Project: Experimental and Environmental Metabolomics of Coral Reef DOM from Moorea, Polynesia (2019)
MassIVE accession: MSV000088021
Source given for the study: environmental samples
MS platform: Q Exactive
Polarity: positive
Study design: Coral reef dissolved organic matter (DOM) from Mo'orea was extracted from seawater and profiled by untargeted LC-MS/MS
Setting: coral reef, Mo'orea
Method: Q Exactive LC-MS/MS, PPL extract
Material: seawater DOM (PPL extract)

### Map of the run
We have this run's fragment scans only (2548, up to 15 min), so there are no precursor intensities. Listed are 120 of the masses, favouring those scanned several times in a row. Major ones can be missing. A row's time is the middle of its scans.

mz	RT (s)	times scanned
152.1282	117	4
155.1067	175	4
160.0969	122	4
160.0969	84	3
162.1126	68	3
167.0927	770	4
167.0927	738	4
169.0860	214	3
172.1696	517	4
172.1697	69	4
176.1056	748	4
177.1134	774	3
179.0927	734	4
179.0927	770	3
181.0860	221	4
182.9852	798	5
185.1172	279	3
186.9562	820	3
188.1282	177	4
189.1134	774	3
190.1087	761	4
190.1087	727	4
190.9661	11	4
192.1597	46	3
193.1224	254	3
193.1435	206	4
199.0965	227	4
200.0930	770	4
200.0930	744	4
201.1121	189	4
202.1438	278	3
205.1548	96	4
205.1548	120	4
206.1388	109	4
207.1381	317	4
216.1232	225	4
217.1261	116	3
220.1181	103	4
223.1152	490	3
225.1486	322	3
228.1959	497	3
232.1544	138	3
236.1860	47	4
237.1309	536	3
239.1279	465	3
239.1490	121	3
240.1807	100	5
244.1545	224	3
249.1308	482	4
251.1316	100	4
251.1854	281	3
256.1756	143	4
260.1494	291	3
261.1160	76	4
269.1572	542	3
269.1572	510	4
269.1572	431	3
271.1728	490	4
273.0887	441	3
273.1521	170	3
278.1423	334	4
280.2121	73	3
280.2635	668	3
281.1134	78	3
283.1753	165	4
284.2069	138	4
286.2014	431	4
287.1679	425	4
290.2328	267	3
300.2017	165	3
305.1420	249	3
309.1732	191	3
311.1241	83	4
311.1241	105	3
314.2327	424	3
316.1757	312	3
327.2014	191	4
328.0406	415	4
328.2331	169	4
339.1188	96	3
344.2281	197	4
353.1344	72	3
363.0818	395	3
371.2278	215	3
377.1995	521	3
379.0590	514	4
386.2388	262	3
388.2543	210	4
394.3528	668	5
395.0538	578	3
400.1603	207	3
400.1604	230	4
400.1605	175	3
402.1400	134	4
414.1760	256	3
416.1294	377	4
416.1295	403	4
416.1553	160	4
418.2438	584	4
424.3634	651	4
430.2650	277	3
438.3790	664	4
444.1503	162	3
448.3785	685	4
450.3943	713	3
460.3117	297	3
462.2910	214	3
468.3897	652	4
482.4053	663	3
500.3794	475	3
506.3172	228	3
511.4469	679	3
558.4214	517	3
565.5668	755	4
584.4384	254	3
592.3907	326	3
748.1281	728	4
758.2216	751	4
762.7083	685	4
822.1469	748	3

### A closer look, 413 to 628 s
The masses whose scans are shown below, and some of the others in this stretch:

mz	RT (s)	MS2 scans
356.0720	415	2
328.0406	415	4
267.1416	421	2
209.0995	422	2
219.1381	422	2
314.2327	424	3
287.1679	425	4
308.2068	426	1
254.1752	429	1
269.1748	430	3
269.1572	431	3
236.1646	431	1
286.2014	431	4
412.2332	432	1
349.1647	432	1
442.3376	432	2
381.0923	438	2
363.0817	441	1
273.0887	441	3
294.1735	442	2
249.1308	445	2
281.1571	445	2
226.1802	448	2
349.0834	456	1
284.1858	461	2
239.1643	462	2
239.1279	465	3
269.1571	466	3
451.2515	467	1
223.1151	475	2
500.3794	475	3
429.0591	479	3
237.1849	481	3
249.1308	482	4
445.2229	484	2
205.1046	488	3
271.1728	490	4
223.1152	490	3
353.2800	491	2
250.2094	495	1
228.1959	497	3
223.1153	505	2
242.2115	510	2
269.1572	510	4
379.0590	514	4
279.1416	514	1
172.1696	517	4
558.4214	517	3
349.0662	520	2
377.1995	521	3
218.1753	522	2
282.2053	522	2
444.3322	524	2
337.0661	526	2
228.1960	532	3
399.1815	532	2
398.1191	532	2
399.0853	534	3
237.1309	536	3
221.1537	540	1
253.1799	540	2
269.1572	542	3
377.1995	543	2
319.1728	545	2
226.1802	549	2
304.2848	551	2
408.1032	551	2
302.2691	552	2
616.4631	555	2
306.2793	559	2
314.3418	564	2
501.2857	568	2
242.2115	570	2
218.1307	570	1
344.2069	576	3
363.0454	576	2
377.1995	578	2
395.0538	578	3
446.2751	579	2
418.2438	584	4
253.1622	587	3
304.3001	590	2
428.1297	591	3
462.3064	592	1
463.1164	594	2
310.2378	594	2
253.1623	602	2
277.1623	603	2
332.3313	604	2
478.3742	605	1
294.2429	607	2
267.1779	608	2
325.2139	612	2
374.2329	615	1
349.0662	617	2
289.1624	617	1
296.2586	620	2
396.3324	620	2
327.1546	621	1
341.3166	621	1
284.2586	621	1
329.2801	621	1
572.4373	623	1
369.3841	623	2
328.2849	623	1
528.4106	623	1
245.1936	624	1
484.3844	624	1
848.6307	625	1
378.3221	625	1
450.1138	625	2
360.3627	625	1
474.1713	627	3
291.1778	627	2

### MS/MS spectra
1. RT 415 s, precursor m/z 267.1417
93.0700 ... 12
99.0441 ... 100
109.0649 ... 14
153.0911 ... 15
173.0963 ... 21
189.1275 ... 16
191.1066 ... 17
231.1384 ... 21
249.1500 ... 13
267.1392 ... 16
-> Composition C15H23O2S+; not identified further. A better scan would help confirm this. Confidence 0.94.
Peak assignments:
  93.0700: C7H9+
  99.0441: C5H7O2+
  109.0649: C7H9O+
  153.0911: C9H13O2+
  173.0963: C12H13O+
  189.1275: C13H17O+
  191.1066: C12H15O2+
  231.1384: C15H19O2+
  267.1392: precursor

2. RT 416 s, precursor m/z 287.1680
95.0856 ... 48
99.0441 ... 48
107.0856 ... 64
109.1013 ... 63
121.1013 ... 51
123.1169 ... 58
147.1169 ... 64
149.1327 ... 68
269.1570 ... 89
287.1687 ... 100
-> Best ion formula, uncertain: C15H27O3S+. A better scan would help confirm this. Confidence 0.76.
Peak assignments:
  95.0856: C7H11+
  99.0441: C5H7O2+
  107.0856: C8H11+
  109.1013: C8H13+
  123.1169: C9H15+
  147.1169: C11H15+
  149.1327: C11H17+
  269.1570: C15H25O2S+
  287.1687: precursor

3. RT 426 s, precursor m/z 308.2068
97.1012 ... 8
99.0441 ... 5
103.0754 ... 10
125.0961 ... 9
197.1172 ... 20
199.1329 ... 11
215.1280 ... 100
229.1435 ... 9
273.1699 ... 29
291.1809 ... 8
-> Likely formula C14H26O6 ([M+NH4]+, ion C14H30NO6+). Confidence 1.00. Class: Hydroxy acids and derivatives.
Peak assignments:
  97.1012: C7H13+
  99.0441: C5H7O2+
  103.0754: C5H11O2+
  125.0961: C8H13O+
  197.1172: C11H17O3+
  199.1329: C11H19O3+
  215.1280: C11H19O4+
  229.1435: C12H21O4+
  273.1699: C14H25O5+
  291.1809: C14H27O6+
Candidates for C14H26O6 [M+NH4]+, with the chance of each:
  COCCOCCOC(=O)CCCCCCCC(=O)O (in silico) 0.13
  not listed 0.87

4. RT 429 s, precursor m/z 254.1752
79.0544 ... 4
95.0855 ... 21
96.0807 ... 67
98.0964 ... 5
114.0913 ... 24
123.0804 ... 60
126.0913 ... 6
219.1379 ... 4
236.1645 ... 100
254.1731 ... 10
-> Composition C14H24NO3+; not identified further. Confidence 1.00.
Peak assignments:
  95.0855: C7H11+
  96.0807: C6H10N+
  98.0964: C6H12N+
  114.0913: C6H12NO+
  126.0913: C7H12NO+
  236.1645: C14H22NO2+
  254.1731: precursor

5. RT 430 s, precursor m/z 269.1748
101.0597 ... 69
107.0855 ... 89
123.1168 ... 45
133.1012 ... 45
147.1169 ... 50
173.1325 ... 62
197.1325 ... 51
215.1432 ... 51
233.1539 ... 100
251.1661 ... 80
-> Composition C15H25O4+; not identified further. Confidence 1.00.
Peak assignments:
  101.0597: C5H9O2+
  107.0855: C8H11+
  123.1168: C9H15+
  133.1012: C10H13+
  147.1169: C11H15+
  173.1325: C13H17+
  197.1325: C15H17+
  215.1432: C15H19O+
  233.1539: C15H21O2+

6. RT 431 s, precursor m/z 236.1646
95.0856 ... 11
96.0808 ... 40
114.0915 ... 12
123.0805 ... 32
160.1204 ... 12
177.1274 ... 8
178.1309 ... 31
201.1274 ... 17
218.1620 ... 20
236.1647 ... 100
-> Composition C14H22NO2+; not identified further. Confidence 0.99.
Peak assignments:
  95.0856: C7H11+
  96.0808: C6H10N+
  114.0915: C6H12NO+
  177.1274: C12H17O+
  201.1274: C14H17O+
  236.1647: precursor

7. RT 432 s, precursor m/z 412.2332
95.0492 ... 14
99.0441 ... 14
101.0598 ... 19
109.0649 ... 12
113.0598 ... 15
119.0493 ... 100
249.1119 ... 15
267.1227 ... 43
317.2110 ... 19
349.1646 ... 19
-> Best ion formula, uncertain: C21H34NO7+. Confidence 0.82.
Peak assignments:
  95.0492: C6H7O+
  99.0441: C5H7O2+
  101.0598: C5H9O2+
  109.0649: C7H9O+
  113.0598: C6H9O2+
  119.0493: C8H7O+
  249.1119: C14H17O4+
  267.1227: C14H19O5+
  317.2110: C20H29O3+
  349.1646: C19H25O6+

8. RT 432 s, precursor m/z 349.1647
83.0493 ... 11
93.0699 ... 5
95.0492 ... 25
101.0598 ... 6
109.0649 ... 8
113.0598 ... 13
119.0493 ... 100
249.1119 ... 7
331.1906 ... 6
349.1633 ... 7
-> Composition C19H25O6+; not identified further. Confidence 1.00.
Peak assignments:
  83.0493: C5H7O+
  93.0699: C7H9+
  95.0492: C6H7O+
  101.0598: C5H9O2+
  109.0649: C7H9O+
  113.0598: C6H9O2+
  119.0493: C8H7O+
  249.1119: C14H17O4+
  349.1633: precursor

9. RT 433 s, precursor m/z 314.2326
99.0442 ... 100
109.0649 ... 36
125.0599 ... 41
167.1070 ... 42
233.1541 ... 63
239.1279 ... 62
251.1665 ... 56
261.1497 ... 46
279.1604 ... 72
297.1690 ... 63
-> Composition C17H32NO4+; not identified further. Confidence 0.91.
Peak assignments:
  99.0442: C5H7O2+
  109.0649: C7H9O+
  125.0599: C7H9O2+
  167.1070: C10H15O2+
  233.1541: C15H21O2+

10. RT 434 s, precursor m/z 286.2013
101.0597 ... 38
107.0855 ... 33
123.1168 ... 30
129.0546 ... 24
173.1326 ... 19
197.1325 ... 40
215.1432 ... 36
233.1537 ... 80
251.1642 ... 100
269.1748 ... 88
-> Likely formula C15H24O4 ([M+NH4]+, ion C15H28NO4+). Confidence 0.98.
Peak assignments:
  101.0597: C5H9O2+
  107.0855: C8H11+
  123.1168: C9H15+
  129.0546: C6H9O3+
  173.1326: C13H17+
  197.1325: C15H17+
  215.1432: C15H19O+
  233.1537: C15H21O2+
  251.1642: C15H23O3+
  269.1748: C15H25O4+

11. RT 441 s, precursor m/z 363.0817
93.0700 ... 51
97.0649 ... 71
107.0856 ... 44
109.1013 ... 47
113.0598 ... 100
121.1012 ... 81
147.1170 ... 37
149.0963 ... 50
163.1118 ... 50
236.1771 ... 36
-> Small ions: 149.0963 C10H13O+, 147.1170 C11H15+, 113.0598 C6H9O2+, 109.1013 C8H13+, 107.0856 C8H11+, 97.0649 C6H9O+, 93.0700 C7H9+. Tentative formulas, best first: C19H20ClO3S+ 0.18. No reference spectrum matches.

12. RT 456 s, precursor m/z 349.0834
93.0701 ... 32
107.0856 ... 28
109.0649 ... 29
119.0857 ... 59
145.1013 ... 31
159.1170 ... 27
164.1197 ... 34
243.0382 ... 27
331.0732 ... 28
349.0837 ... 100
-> Losses from the precursor: H2O to 331.0732. Tentative formulas, best first: C17H18O6P+ 0.82; C14H18N2NaO5S+ 0.09. The first would be C17H17O6P as [M+H]+. Assuming C17H18O6P+: peaks explained: 331.0732 C17H16O5P+, 159.1170 C12H15+, 145.1013 C11H13+, 119.0857 C9H11+, 109.0649 C7H9O+, 107.0856 C8H11+, 93.0701 C7H9+. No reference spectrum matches.

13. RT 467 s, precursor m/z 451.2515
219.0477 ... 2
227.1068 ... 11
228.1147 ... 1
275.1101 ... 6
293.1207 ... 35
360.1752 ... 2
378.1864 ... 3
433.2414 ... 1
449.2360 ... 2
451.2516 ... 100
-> Level 4: C25H38O5S | [M+H]+.
Peak assignments:
  219.0477: C12H11O2S+
  227.1068: C15H15O2+
  275.1101: C16H19O2S+
  293.1207: C16H21O3S+
  451.2516: precursor

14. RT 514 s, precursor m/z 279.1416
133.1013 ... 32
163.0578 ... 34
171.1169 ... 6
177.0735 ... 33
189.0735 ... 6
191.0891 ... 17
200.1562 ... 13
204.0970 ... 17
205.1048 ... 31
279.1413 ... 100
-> Precursor ion composition C16H23O2S+; no structure assigned.
Peak assignments:
  133.1013: C10H13+
  163.0578: C10H11S+
  171.1169: C13H15+
  177.0735: C11H13S+
  189.0735: C12H13S+
  191.0891: C12H15S+
  200.1562: C15H20+•
  204.0970: C13H16S+•
  205.1048: C13H17S+
  279.1413: precursor

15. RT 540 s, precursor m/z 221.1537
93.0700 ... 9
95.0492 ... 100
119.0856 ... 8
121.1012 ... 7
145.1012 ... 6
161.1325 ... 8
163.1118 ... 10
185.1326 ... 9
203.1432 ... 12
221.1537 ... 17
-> Composition C14H21O2+; not identified further. Confidence 1.00.
Peak assignments:
  93.0700: C7H9+
  95.0492: C6H7O+
  119.0856: C9H11+
  145.1012: C11H13+
  161.1325: C12H17+
  163.1118: C11H15O+
  185.1326: C14H17+
  203.1432: C14H19O+
  221.1537: precursor

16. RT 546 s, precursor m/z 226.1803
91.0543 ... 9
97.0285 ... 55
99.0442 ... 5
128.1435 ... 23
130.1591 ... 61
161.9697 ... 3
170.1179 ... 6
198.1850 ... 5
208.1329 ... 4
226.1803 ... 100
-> Likely formula C13H23NO2 ([M+H]+, ion C13H24NO2+). Confidence 0.94.
Peak assignments:
  91.0543: C7H7+
  97.0285: C5H5O2+
  99.0442: C5H7O2+
  128.1435: C8H18N+
  130.1591: C8H20N+
  170.1179: C9H16NO2+
  198.1850: C12H24NO+
  226.1803: precursor
Candidates for C13H23NO2 [M+H]+, with the chance of each:
  CCCCN(CCCC)C(=O)C=CC(C)=O (in silico) 0.12
  not listed 0.88

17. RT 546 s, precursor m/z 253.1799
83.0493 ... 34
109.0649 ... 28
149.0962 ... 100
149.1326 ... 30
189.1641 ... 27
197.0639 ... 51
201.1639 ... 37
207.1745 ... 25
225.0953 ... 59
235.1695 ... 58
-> Composition C15H25O3+; not identified further. Possibly formed in the source. Confidence 1.00.
Peak assignments:
  83.0493: C5H7O+
  109.0649: C7H9O+
  149.0962: C10H13O+
  149.1326: C11H17+
  189.1641: C14H21+
  207.1745: C14H23O+
  235.1695: C15H23O2+

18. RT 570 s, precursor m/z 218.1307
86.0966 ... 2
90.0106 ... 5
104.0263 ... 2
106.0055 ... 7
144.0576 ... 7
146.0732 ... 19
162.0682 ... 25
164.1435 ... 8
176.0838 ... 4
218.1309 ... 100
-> Likely formula C11H20ClNO ([M+H]+, ion C11H21ClNO+). Confidence 0.98.
Peak assignments:
  86.0966: C5H12N+
  90.0106: C3H5ClN+
  104.0263: C4H7ClN+
  106.0055: C3H5ClNO+
  144.0576: C7H11ClN+
  146.0732: C7H13ClN+
  162.0682: C7H13ClNO+
  164.1435: C11H18N+
  176.0838: C8H15ClNO+
  218.1309: precursor
Candidates for C11H20ClNO [M+H]+, with the chance of each:
  CCCCN(C=C(Cl)C=O)CCCC (in silico) 0.17
  not listed 0.83

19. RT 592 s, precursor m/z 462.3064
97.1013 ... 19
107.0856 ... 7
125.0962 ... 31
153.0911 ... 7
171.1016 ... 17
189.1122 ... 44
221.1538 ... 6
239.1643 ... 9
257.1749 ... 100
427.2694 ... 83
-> Likely formula C23H40O8 ([M+NH4]+, ion C23H44NO8+). Confidence 0.97.
Peak assignments:
  97.1013: C7H13+
  107.0856: C8H11+
  125.0962: C8H13O+
  153.0911: C9H13O2+
  171.1016: C9H15O3+
  189.1122: C9H17O4+
  221.1538: C14H21O2+
  239.1643: C14H23O3+
  257.1749: C14H25O4+
  427.2694: C23H39O7+
Candidates for C23H40O8 [M+NH4]+, with the chance of each:
  CC(C)(COC(=O)CCCCCCCC(=O)O)COC(=O)CCCCCCCC(=O)O (in silico) 0.13
  O=C(O)CCCCCCCC(=O)OCCCCCOC(=O)CCCCCCCC(=O)O (in silico) 0.03
  not listed 0.84

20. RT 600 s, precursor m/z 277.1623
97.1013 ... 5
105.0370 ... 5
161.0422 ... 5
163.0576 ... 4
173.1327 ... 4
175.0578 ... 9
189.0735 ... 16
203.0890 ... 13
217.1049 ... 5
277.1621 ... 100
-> Best ion formula, uncertain: C17H25OS+. A better scan would help confirm this. Confidence 0.90.
Peak assignments:
  97.1013: C7H13+
  105.0370: C4H9OS+
  161.0422: C10H9S+
  163.0576: C10H11S+
  173.1327: C13H17+
  175.0578: C11H11S+
  189.0735: C12H13S+
  203.0890: C13H15S+
  217.1049: C14H17S+
  277.1621: precursor

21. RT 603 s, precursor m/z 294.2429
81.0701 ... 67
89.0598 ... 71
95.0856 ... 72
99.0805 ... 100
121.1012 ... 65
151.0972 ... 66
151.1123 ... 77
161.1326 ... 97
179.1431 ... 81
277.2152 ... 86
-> Tentatively the lipid FA 18:3;O amide (C18H31NO2, [M+H]+). Confidence 0.71.
Peak assignments:
  81.0701: C6H9+
  95.0856: C7H11+
  99.0805: C6H11O+
  151.1123: C10H15O+
  161.1326: C12H17+
  179.1431: C12H19O+

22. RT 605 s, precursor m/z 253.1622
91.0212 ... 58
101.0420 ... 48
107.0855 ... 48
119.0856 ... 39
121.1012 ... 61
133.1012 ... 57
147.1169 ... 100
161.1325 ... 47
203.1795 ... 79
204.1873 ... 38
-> Best ion formula, uncertain: C15H25OS+. Confidence 0.58.
Peak assignments:
  91.0212: C3H7OS+
  101.0420: C5H9S+
  107.0855: C8H11+
  119.0856: C9H11+
  133.1012: C10H13+
  147.1169: C11H15+
  161.1325: C12H17+
  203.1795: C15H23+
  204.1873: C15H24+•

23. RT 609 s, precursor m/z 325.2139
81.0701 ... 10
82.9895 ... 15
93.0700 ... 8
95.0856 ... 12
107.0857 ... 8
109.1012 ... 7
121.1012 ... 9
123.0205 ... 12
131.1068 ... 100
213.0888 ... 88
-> Best ion formula, uncertain: C15H34O5P+. A better scan would help confirm this. Confidence 0.77.
Peak assignments:
  81.0701: C6H9+
  82.9895: H4O3P+
  93.0700: C7H9+
  95.0856: C7H11+
  107.0857: C8H11+
  109.1012: C8H13+
  123.0205: C3H8O3P+
  131.1068: C7H15O2+
  213.0888: C7H18O5P+

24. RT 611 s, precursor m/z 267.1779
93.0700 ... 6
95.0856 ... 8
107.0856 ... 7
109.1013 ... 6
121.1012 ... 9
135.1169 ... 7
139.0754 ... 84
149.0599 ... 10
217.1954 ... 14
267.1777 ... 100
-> Best ion formula, uncertain: C16H27OS+. A better scan would help confirm this.

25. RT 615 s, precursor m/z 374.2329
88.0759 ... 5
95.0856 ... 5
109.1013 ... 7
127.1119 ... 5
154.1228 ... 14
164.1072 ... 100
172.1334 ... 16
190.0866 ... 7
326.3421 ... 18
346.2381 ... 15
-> Best ion formula, uncertain: C22H32NO4+. This ion alone may not settle the call. Confidence 0.76.
Peak assignments:
  88.0759: C4H10NO+
  95.0856: C7H11+
  109.1013: C8H13+
  127.1119: C8H15O+
  154.1228: C9H16NO+
  164.1072: C10H14NO+
  172.1334: C9H18NO2+
  190.0866: C11H12NO2+
  346.2381: C21H32NO3+

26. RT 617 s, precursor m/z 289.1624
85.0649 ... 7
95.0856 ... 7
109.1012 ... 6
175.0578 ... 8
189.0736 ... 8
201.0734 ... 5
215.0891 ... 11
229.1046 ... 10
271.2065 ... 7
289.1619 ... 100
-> Small ions: 109.1012 C8H13+, 95.0856 C7H11+, 85.0649 C5H9O+. Tentative formulas, best first: C18H25OS+ 0.41; C12H26NaO6+ 0.11. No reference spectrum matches.

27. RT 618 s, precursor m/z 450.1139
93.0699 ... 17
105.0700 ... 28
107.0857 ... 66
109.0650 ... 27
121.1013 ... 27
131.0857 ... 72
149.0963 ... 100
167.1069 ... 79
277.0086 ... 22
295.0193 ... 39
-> Small ions: 167.1069 C10H15O2+, 149.0963 C10H13O+, 131.0857 C10H11+, 109.0650 C7H9O+, 107.0857 C8H11+, 105.0700 C8H9+, 93.0699 C7H9+. Tentative formulas, best first: C28H17FNO4+ 0.51. The first would be C28H16FNO4 as [M+H]+. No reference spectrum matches.

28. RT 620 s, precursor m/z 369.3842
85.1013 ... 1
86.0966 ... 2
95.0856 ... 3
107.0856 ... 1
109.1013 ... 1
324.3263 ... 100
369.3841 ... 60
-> Likely Stearamidopropyl dimethylamine, CCCCCCCCCCCCCCCCCC(=O)NCCCN(C)C or a close isomer (C23H48N2O, [M+H]+). Confidence 0.81.
Peak assignments:
  324.3263: C21H42NO+
  369.3841: precursor

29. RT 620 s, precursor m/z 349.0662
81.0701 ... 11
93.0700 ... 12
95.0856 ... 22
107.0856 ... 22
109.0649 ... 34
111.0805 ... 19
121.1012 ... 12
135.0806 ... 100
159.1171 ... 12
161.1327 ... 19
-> Best ion formula, uncertain: C18H18ClO3S+. This ion alone may not settle the call. Confidence 0.66.
Peak assignments:
  81.0701: C6H9+
  93.0700: C7H9+
  95.0856: C7H11+
  107.0856: C8H11+
  109.0649: C7H9O+
  111.0805: C7H11O+
  135.0806: C9H11O+
  159.1171: C12H15+

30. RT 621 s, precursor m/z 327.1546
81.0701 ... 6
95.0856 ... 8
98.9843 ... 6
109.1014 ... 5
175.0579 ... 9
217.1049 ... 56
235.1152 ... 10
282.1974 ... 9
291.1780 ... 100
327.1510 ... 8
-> Losses from the precursor: HCl to 291.1780. Small ions: 109.1014 C8H13+, 95.0856 C7H11+, 81.0701 C6H9+. No formula scored well. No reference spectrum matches.

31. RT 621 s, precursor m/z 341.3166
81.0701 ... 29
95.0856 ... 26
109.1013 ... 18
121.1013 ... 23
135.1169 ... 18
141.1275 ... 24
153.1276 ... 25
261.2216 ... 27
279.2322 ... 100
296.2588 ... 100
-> Best ion formula, uncertain: C20H41N2O2+. This ion alone may not settle the call. Confidence 0.53.
Peak assignments:
  81.0701: C6H9+
  95.0856: C7H11+
  109.1013: C8H13+
  135.1169: C10H15+
  141.1275: C9H17O+
  153.1276: C10H17O+
  296.2588: C18H34NO2+

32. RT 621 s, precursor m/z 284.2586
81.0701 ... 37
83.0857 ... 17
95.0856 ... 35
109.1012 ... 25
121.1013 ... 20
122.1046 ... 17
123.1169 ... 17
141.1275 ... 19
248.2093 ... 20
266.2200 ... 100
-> Best ion formula, uncertain: C17H34NO2+. Confidence 0.79.
Peak assignments:
  81.0701: C6H9+
  83.0857: C6H11+
  95.0856: C7H11+
  109.1012: C8H13+
  123.1169: C9H15+
  141.1275: C9H17O+

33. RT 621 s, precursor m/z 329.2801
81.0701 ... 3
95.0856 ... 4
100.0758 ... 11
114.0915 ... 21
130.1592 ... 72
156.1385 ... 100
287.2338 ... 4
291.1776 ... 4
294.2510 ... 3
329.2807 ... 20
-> Best ion formula, uncertain: C18H37N2O3+. This ion alone may not settle the call. Confidence 0.63.
Peak assignments:
  100.0758: C5H10NO+
  114.0915: C6H12NO+
  130.1592: C8H20N+
  156.1385: C9H18NO+
  287.2338: C15H31N2O3+
  329.2807: precursor

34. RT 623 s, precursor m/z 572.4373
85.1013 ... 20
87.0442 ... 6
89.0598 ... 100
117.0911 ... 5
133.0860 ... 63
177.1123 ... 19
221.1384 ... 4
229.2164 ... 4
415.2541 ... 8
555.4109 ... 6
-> Tentatively CCCCCCCCCCOCCOCCOCCOCCOCCOCCOCCOCCOCCO or a related isomer (C28H58O10, [M+NH4]+). Confidence 0.52.
Peak assignments:
  85.1013: C6H13+
  87.0442: C4H7O2+
  89.0598: C4H9O2+
  117.0911: C6H13O2+
  133.0860: C6H13O3+
  177.1123: C8H17O4+
  221.1384: C10H21O5+
  415.2541: C18H39O10+
  555.4109: C28H59O10+

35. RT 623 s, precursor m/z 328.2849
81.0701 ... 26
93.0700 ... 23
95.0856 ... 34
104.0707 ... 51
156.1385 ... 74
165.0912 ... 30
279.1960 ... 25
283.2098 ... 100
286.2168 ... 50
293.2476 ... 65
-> Best ion formula, uncertain: C19H38NO3+. Confidence 0.84.
Peak assignments:
  81.0701: C6H9+
  93.0700: C7H9+
  95.0856: C7H11+
  156.1385: C9H18NO+
  165.0912: C10H13O2+
  293.2476: C19H33O2+

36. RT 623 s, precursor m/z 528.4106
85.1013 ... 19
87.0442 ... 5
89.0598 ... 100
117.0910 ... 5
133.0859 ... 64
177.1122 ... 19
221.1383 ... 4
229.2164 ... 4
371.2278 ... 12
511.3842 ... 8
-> Tentatively CCCCCCCCCCOCCOCCOCCOCCOCCOCCOCCOCCO or a related isomer (C26H54O9, [M+NH4]+). Confidence 0.70.
Peak assignments:
  85.1013: C6H13+
  87.0442: C4H7O2+
  89.0598: C4H9O2+
  117.0910: C6H13O2+
  133.0859: C6H13O3+
  177.1122: C8H17O4+
  371.2278: C16H35O9+
  511.3842: C26H55O9+

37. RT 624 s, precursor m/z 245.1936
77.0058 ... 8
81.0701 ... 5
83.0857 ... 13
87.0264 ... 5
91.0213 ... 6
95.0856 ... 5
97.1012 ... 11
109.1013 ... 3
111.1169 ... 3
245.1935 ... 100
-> Likely formula C14H28OS ([M+H]+, ion C14H29OS+). Confidence 0.89.
Peak assignments:
  77.0058: C2H5OS+
  81.0701: C6H9+
  83.0857: C6H11+
  87.0264: C4H7S+
  91.0213: C3H7OS+
  95.0856: C7H11+
  97.1012: C7H13+
  109.1013: C8H13+
  111.1169: C8H15+
  245.1935: precursor

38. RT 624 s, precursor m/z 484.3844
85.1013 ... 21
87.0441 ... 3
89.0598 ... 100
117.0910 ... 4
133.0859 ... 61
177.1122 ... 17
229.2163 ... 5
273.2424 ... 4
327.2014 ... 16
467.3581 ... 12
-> Tentatively CCCCCCCCCCOCCOCCOCCOCCOCCOCCOCCO or a related isomer (C24H50O8, [M+NH4]+). Confidence 0.66.
Peak assignments:
  85.1013: C6H13+
  89.0598: C4H9O2+
  133.0859: C6H13O3+
  177.1122: C8H17O4+
  229.2163: C14H29O2+
  327.2014: C14H31O8+
  467.3581: C24H51O8+

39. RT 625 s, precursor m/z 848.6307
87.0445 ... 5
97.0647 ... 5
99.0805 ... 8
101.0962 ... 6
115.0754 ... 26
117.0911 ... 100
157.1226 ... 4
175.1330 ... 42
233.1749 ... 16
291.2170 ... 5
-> Likely CC(O)COC(C)COC(C)COC(C)COC(C)COC(C)COC(C)COC(C)COC(C)COC(C)COC(C)COC(C)COC(C)COC(C)CO (C42H86O15, [M+NH4]+). Confidence 0.78.
Peak assignments:
  87.0445: C4H7O2+
  97.0647: C6H9O+
  99.0805: C6H11O+
  101.0962: C6H13O+
  115.0754: C6H11O2+
  117.0911: C6H13O2+
  157.1226: C9H17O2+
  175.1330: C9H19O3+
  233.1749: C12H25O4+
  291.2170: C15H31O5+
Candidates for C42H86O15 [M+NH4]+, with the chance of each:
  CC(O)COC(C)COC(C)COC(C)COC(C)COC(C)COC(C)COC(C)COC(C)COC(C)COC(C)COC(C)COC(C)COC(C)CO 0.78
  not listed 0.22

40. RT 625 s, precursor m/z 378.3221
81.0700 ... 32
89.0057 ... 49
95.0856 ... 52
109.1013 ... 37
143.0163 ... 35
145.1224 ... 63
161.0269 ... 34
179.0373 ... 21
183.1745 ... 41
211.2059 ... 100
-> Small ions: 145.1224 C8H17O2+, 109.1013 C8H13+, 95.0856 C7H11+, 81.0700 C6H9+. Tentative formulas, best first: C20H44NO5+ 0.22. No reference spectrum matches.

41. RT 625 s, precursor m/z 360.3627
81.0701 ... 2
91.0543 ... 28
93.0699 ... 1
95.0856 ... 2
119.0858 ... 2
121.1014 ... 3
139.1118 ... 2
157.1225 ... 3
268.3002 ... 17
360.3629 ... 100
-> Likely Cetalkonium, CCCCCCCCCCCCCCCC[N+](C)(C)Cc1ccccc1 or a close isomer (C25H46N, [M]+). Confidence 0.90. Class: Benzene and substituted derivatives.
Peak assignments:
  81.0701: C6H9+
  91.0543: C7H7+
  93.0699: C7H9+
  95.0856: C7H11+
  119.0858: C9H11+
  268.3002: C18H38N+
  360.3629: precursor

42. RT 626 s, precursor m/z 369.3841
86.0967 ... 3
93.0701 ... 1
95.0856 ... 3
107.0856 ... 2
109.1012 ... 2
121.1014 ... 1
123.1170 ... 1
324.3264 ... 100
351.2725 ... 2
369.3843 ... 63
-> Likely Stearamidopropyl dimethylamine, CCCCCCCCCCCCCCCCCC(=O)NCCCN(C)C or a close isomer (C23H48N2O, [M+H]+). Confidence 0.81.
Peak assignments:
  324.3264: C21H42NO+
  369.3843: precursor

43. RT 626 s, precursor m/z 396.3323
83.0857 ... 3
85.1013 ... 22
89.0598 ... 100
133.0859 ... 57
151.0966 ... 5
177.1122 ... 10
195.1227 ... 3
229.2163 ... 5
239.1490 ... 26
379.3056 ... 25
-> Tentatively 2-[2-[2-[2-(2-decoxyethoxy)ethoxy]ethoxy]ethoxy]ethanol, CCCCCCCCCCOCCOCCOCCOCCOCCO or a related isomer (C20H42O6, [M+NH4]+). Confidence 0.51. Class: Organooxygen compounds.
Peak assignments:
  85.1013: C6H13+
  89.0598: C4H9O2+
  133.0859: C6H13O3+
  151.0966: C6H15O4+
  177.1122: C8H17O4+
  239.1490: C10H23O6+
  379.3056: C20H43O6+

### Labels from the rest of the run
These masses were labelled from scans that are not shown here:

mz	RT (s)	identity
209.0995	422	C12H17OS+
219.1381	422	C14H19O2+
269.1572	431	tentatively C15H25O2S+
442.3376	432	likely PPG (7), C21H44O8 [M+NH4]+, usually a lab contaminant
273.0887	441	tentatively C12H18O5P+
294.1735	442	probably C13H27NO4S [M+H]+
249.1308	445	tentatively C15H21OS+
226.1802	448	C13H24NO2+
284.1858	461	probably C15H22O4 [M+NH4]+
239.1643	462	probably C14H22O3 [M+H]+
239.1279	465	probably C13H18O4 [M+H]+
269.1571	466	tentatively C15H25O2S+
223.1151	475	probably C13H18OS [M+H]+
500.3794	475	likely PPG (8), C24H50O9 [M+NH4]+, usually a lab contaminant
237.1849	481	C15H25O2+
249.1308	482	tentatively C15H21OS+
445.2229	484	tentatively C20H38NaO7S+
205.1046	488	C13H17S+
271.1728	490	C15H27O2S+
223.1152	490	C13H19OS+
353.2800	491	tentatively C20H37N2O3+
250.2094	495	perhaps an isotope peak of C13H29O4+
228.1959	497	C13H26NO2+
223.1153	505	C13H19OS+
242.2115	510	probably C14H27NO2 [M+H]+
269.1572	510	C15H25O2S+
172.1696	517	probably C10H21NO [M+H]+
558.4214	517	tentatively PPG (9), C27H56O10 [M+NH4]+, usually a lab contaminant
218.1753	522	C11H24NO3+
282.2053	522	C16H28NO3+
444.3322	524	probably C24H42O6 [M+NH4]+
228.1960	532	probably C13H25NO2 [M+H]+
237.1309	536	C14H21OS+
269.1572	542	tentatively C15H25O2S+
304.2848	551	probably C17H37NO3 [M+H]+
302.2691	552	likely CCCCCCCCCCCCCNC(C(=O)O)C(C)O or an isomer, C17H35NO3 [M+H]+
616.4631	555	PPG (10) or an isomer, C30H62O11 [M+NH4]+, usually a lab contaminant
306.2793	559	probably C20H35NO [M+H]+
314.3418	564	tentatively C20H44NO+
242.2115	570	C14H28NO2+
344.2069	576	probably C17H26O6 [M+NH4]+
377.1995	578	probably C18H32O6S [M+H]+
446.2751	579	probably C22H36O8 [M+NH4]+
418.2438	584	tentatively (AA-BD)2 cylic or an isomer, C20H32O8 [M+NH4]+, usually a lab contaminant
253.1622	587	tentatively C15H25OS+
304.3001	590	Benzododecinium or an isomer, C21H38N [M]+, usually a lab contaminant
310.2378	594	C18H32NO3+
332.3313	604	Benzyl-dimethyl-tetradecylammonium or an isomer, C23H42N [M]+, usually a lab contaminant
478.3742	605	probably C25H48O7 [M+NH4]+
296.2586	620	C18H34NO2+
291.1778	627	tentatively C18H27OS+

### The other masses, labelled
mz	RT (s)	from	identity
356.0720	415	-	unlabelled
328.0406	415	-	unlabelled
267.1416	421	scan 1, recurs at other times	probably C15H23O2S+ (perhaps background, or a peak's tail)
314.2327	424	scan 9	C17H32NO4+
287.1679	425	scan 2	tentatively C15H27O3S+
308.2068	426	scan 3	probably C14H26O6 [M+NH4]+
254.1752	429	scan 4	C14H24NO3+
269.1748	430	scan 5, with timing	probably [M+H]+ of the molecule that gives 286.2014 (C15H24O4)
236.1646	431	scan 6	C14H22NO2+
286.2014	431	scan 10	probably C15H24O4 [M+NH4]+
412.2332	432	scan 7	tentatively C21H34NO7+
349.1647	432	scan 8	C19H25O6+
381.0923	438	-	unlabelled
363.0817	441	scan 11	unlabelled
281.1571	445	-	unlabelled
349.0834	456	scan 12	unlabelled
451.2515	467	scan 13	probably C25H38O5S [M+H]+
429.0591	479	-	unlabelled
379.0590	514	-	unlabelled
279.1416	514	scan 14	C16H23O2S+
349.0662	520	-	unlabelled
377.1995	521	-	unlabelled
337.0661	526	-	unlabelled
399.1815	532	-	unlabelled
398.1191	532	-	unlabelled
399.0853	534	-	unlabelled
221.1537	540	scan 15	C14H21O2+
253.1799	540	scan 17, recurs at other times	C15H25O3+ (perhaps background, or a peak's tail)
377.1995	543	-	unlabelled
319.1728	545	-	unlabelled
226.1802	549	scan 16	probably C13H23NO2 [M+H]+
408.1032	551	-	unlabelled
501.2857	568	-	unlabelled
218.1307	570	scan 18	probably C11H20ClNO [M+H]+
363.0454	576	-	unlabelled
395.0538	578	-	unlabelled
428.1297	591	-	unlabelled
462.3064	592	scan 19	probably C23H40O8 [M+NH4]+
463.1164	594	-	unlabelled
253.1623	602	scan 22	tentatively C15H25OS+
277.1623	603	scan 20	tentatively C17H25OS+
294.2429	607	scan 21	tentatively FA 18:3;O amide, C18H31NO2 [M+H]+
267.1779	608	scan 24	tentatively C16H27OS+
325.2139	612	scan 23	tentatively C15H34O5P+
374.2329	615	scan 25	tentatively C22H32NO4+
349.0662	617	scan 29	tentatively C18H18ClO3S+
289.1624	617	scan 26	unlabelled
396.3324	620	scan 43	tentatively 2-[2-[2-[2-(2-decoxyethoxy)ethoxy]ethoxy]ethoxy]ethanol or an isomer, C20H42O6 [M+NH4]+, usually a lab contaminant
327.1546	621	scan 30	unlabelled
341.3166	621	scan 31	tentatively C20H41N2O2+
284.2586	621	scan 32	tentatively C17H34NO2+
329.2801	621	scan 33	tentatively C18H37N2O3+
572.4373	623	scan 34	tentatively CCCCCCCCCCOCCOCCOCCOCCOCCOCCOCCOCCOCCO or an isomer, C28H58O10 [M+NH4]+, usually a lab contaminant
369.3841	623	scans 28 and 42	likely Stearamidopropyl dimethylamine or an isomer, C23H48N2O [M+H]+, usually a lab contaminant
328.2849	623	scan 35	tentatively C19H38NO3+
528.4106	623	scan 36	tentatively CCCCCCCCCCOCCOCCOCCOCCOCCOCCOCCOCCO or an isomer, C26H54O9 [M+NH4]+, usually a lab contaminant
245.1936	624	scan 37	probably C14H28OS [M+H]+
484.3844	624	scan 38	tentatively CCCCCCCCCCOCCOCCOCCOCCOCCOCCOCCO or an isomer, C24H50O8 [M+NH4]+, usually a lab contaminant
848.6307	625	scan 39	likely CC(O)COC(C)COC(C)COC(C)COC(C)COC(C)COC(C)COC(C)COC(C)COC(C)COC(C)COC(C)COC(C)COC(C)CO, C42H86O15 [M+NH4]+, usually a lab contaminant
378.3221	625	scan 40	unlabelled
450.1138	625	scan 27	unlabelled
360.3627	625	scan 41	likely Cetalkonium or an isomer, C25H46N [M]+, usually a lab contaminant
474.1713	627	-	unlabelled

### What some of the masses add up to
- At 431 s, 2 masses probably come from one molecule, C15H24O4: 286.2014 [M+NH4]+ and 269.1748 [M+H]+.